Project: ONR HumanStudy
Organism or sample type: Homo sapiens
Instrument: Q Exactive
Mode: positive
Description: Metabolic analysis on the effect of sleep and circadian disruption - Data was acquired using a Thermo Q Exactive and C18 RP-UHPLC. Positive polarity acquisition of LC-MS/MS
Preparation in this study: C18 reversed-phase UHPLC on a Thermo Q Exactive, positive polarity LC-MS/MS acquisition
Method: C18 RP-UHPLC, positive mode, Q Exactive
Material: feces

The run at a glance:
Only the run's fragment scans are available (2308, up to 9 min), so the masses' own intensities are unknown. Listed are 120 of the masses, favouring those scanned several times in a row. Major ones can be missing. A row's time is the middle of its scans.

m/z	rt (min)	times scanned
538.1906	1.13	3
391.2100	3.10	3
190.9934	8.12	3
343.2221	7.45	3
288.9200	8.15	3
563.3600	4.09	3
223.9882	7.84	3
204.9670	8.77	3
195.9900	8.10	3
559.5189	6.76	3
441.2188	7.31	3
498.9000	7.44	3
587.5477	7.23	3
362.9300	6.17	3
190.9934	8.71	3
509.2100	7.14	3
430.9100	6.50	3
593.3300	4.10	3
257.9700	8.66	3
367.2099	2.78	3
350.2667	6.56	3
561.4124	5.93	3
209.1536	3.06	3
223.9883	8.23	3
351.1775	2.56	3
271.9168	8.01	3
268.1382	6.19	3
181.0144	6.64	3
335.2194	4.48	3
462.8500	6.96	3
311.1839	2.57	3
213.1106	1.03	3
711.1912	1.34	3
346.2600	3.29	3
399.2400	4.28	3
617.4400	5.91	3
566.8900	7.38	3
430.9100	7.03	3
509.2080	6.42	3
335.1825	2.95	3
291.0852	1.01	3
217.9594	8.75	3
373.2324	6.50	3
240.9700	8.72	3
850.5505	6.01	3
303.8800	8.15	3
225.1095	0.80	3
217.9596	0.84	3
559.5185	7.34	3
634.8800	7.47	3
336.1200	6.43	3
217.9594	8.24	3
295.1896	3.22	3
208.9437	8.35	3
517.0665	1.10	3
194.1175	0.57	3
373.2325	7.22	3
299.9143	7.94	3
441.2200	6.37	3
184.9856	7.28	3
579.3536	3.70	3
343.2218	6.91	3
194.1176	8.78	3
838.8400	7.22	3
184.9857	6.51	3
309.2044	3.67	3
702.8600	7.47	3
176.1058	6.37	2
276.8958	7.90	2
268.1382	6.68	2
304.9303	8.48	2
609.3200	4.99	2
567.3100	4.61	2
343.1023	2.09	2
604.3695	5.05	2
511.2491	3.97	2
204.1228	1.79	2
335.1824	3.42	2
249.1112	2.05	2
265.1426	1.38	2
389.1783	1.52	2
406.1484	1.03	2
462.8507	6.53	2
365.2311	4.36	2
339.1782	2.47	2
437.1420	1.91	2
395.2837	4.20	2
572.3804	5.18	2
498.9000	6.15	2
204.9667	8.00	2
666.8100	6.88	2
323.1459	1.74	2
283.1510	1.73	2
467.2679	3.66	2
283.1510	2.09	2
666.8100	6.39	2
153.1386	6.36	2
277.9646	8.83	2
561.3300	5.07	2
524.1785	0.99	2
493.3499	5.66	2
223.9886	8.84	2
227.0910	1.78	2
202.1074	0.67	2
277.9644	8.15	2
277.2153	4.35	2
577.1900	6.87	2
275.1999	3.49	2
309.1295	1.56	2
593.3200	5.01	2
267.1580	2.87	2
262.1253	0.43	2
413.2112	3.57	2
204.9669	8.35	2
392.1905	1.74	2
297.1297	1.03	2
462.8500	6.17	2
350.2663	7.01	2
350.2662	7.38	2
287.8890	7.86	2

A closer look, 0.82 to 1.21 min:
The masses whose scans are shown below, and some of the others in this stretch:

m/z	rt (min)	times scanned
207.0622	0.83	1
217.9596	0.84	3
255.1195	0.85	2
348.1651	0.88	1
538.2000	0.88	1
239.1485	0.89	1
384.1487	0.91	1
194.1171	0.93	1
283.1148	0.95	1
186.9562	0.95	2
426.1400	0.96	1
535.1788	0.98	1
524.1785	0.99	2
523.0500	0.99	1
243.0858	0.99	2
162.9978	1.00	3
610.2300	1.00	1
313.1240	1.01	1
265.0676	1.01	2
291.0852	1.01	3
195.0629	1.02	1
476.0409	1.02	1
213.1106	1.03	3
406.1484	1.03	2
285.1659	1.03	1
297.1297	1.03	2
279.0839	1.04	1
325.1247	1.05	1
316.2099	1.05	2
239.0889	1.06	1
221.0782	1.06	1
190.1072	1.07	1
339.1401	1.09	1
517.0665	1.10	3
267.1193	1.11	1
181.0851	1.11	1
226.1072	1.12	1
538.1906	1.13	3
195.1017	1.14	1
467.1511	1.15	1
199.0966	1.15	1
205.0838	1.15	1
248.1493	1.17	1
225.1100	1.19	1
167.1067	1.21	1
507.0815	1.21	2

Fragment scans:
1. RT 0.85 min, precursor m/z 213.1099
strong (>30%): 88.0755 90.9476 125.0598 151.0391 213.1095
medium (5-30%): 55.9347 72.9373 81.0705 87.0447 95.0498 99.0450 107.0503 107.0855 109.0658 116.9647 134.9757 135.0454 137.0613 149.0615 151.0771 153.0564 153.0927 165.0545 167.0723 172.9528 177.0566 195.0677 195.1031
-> Best ion formula, uncertain: C9H18NaO4+. This spectrum alone may not be enough to confirm it. Some main peaks are unassigned, so the spectrum may be mixed.

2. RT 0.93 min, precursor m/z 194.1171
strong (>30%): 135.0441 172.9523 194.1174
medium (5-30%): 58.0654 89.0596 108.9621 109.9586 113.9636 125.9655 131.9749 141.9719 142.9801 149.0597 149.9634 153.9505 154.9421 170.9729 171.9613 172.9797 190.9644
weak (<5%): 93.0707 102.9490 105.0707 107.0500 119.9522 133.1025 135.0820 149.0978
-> Ion C11H16NO2+, likely [M+H]+ of C11H15NO2; structure open.

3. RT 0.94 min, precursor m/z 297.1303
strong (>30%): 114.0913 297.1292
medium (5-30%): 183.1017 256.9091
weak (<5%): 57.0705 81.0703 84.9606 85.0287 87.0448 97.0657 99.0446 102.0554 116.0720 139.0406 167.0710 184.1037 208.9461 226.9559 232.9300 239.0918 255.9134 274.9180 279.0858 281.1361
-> Ion C11H17N6O4+, likely [M+H]+ of C11H16N6O4; structure open. A better scan would help confirm this. Estimated probability 0.76.
Possible structures (probability): CNOCC1OC(n2cnc3c(N)ncnc32)C(O)C1O as [M+H]+ 0.07; decoyinine, C=C1OC(CO)(n2cnc3c(N)ncnc32)C(O)C1O as [M+NH4]+ 0.04; something else 0.89
Fragment ions: 81.0703 = C6H9+; 97.0657 = C6H9O+; 102.0554 = C4H8NO2+; 114.0913 = C6H12NO+; 297.1292 = C11H17N6O4+ (precursor)

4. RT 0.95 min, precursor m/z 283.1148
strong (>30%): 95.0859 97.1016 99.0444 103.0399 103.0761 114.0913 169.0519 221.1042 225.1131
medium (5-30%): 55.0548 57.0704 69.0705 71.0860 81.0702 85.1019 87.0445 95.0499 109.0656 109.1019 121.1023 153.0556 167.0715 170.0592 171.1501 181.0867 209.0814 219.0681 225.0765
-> Small ions: 109.1019 C8H13+, 109.0656 C7H9O+, 103.0761 C5H11O2+, 97.1016 C7H13+, 95.0859 C7H11+, 95.0499 C6H7O+, 87.0445 C4H7O2+, 85.1019 C6H13+, 81.0702 C6H9+, 71.0860 C5H11+, 69.0705 C5H9+, 57.0704 C4H9+, 55.0548 C4H7+.

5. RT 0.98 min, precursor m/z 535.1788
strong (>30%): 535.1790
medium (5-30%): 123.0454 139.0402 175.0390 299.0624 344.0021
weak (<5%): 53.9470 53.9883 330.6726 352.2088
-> Ion C24H32NaO12+, likely [M+Na]+ of C24H32O12; structure open. A better scan would help confirm this. Estimated probability 0.72.
Fragment ions: 175.0390 = C10H7O3+; 299.0624 = C9H15O11+; 344.0021 = C12H8O12+•; 535.1790 = C24H32NaO12+ (precursor)

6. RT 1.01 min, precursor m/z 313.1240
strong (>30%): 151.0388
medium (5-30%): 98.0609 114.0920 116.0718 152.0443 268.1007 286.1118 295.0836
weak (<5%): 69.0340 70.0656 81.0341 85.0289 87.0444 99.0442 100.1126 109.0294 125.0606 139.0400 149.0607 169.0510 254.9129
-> Mass differences fit HCN to 286.1118. Small ions: 114.0920 C6H12NO+, 98.0609 C5H8NO+.

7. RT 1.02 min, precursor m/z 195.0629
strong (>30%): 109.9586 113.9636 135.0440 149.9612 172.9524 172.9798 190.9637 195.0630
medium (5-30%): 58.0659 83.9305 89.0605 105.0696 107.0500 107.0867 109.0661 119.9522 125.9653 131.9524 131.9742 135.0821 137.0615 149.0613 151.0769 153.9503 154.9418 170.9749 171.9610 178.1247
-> Composition C8H12NaO4+; not identified further. Another ion of the same compound would help confirm this.

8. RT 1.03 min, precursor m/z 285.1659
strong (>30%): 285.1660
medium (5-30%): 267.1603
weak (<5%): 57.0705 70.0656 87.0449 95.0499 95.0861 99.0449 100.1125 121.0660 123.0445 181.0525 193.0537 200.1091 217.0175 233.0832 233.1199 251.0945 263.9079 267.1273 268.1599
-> Small ions: 99.0449 C5H7O2+, 95.0861 C7H11+, 95.0499 C6H7O+, 87.0449 C4H7O2+, 70.0656 C4H8N+, 57.0705 C4H9+.

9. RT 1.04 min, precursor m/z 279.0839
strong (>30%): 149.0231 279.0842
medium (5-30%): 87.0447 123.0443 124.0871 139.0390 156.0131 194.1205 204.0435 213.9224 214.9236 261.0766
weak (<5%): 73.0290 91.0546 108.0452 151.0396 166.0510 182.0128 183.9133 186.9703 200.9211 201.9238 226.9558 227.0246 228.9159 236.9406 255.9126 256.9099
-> Small ions: 91.0546 C7H7+, 87.0447 C4H7O2+, 73.0290 C3H5O2+.

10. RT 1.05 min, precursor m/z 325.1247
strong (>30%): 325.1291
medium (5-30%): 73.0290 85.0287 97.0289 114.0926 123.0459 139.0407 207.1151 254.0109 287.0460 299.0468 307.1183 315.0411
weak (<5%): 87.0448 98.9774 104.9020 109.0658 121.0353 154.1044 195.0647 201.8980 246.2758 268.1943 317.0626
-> Small ions: 109.0658 C7H9O+, 97.0289 C5H5O2+, 87.0448 C4H7O2+, 85.0287 C4H5O2+, 73.0290 C3H5O2+.

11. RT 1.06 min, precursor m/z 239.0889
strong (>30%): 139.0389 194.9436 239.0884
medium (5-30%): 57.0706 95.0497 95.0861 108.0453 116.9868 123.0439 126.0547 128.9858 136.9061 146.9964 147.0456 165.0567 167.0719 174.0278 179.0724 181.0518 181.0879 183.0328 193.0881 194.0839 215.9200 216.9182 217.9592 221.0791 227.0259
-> Best ion formula, uncertain: C10H16NaO5+.

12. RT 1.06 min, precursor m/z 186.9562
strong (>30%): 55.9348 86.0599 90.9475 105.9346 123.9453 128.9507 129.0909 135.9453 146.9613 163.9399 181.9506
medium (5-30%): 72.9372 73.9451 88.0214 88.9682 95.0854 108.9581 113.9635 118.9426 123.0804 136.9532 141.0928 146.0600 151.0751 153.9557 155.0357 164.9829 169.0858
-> Reads as inorganic or metal-containing ion. Estimated probability 0.80.

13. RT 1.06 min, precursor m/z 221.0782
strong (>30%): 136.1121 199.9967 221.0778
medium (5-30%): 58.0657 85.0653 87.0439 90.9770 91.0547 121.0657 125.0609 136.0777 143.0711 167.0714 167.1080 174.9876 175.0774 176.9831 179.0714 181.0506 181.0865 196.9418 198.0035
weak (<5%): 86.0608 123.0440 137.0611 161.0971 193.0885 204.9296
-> Ion C10H14NaO4+, likely [M+Na]+ of C10H14O4; structure open. Some main peaks are unassigned, so the spectrum may be mixed.

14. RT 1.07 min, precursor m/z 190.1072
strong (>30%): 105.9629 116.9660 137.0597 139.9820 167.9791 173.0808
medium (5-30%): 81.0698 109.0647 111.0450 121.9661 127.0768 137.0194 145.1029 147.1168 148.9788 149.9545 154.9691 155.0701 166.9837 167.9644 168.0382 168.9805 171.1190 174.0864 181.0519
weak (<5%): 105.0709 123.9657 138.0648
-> Composition C8H16NO4+; not identified further. A better scan would help confirm this. Some main peaks are unassigned, so the spectrum may be mixed.

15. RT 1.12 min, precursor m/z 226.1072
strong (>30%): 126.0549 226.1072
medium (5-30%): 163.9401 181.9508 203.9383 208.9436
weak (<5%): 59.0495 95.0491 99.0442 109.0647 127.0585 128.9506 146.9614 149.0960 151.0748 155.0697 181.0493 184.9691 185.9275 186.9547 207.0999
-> Ion C11H16NO4+, likely [M+H]+ of C11H15NO4; structure open. Estimated probability 0.79.
Possible structures for C11H15NO4 [M+H]+ (probability): Cc1c(O)c(=O)ccn1C1CCC(CO)O1 0.14; Cc1cn(C2CCC(CO)O2)c(=O)cc1O 0.07; something else 0.79
Fragment ions: 59.0495 = C3H7O+; 126.0549 = C6H8NO2+; 181.0493 = C9H9O4+; 226.1072 = C11H16NO4+ (precursor)

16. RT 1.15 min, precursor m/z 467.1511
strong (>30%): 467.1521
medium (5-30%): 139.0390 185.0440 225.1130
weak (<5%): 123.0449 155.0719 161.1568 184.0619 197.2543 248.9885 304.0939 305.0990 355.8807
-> Ion C20H28NaO11+, likely [M+Na]+ of C20H28O11; structure open. Another ion of the same compound would help confirm this. Estimated probability 0.79.
Fragment ions: 123.0449 = C7H7O2+; 139.0390 = C7H7O3+; 185.0440 = C8H9O5+; 225.1130 = C12H17O4+; 248.9885 = C7H5O10+; 305.0990 = C14H18NaO6+; 467.1521 = C20H28NaO11+ (precursor)

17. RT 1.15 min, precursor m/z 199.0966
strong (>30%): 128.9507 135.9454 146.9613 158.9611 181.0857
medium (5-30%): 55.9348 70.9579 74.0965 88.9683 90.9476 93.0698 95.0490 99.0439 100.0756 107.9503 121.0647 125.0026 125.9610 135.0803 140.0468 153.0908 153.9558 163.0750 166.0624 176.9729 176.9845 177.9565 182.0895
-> Composition C10H15O4+; not identified further. A better scan would help confirm this. Some main peaks are unassigned, so the spectrum may be mixed.

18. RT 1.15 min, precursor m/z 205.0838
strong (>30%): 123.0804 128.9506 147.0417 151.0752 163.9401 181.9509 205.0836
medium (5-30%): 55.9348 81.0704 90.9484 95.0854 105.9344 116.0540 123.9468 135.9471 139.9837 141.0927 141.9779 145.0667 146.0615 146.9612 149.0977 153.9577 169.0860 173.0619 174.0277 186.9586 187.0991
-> Best ion formula, uncertain: C10H14NaO3+. Some main peaks are unassigned, so the spectrum may be mixed.

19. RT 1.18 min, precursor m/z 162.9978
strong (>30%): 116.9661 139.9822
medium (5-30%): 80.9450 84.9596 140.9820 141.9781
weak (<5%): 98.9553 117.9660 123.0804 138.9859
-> Reads as inorganic or metal-containing ion. Estimated probability 0.80.

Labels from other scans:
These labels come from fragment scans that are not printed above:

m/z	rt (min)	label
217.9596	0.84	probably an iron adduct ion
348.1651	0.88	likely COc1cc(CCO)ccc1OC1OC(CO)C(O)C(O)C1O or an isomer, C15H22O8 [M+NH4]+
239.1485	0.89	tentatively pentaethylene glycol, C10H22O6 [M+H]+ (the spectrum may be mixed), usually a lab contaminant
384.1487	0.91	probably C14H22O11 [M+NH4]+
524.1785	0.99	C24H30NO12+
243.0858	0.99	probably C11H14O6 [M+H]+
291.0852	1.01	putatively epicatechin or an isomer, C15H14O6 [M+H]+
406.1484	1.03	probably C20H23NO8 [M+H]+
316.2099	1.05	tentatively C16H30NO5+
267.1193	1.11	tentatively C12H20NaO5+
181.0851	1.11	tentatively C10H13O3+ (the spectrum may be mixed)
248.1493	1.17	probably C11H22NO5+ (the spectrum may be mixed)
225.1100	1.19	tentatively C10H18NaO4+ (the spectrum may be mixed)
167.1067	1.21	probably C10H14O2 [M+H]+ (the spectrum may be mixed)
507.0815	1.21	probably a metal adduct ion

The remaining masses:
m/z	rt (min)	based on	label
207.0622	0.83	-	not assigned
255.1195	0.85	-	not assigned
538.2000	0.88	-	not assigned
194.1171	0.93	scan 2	probably C11H15NO2 [M+H]+
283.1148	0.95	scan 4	not assigned
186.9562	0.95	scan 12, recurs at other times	probably an inorganic or metal-containing ion (perhaps background, or a peak's tail)
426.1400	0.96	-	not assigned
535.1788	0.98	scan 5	probably C24H32O12 [M+Na]+
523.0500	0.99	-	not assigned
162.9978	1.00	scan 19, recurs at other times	probably an inorganic or metal-containing ion (perhaps background, or a peak's tail)
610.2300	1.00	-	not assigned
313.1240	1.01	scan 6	not assigned
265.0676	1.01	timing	probably [M+Na]+ of the molecule that gives 243.0858 (C11H14O6)
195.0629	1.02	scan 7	probably C8H12NaO4+
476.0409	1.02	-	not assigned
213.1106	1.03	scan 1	tentatively C9H18NaO4+ (the spectrum may be mixed)
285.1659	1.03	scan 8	not assigned
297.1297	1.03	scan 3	probably C11H16N6O4 [M+H]+
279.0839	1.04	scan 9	not assigned
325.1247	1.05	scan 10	not assigned
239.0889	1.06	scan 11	tentatively C10H16NaO5+
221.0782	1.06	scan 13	probably C10H14O4 [M+Na]+ (the spectrum may be mixed)
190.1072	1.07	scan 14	probably C8H16NO4+ (the spectrum may be mixed)
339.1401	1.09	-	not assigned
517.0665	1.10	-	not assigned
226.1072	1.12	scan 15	probably C11H15NO4 [M+H]+
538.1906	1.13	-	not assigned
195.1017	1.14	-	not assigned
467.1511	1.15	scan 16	probably C20H28O11 [M+Na]+
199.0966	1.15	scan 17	probably C10H15O4+ (the spectrum may be mixed)
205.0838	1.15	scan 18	tentatively C10H14NaO3+ (the spectrum may be mixed)

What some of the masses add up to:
- At 0.99 min, 2 masses probably come from one molecule, C11H14O6: 243.0858 [M+H]+ and 265.0676 [M+Na]+.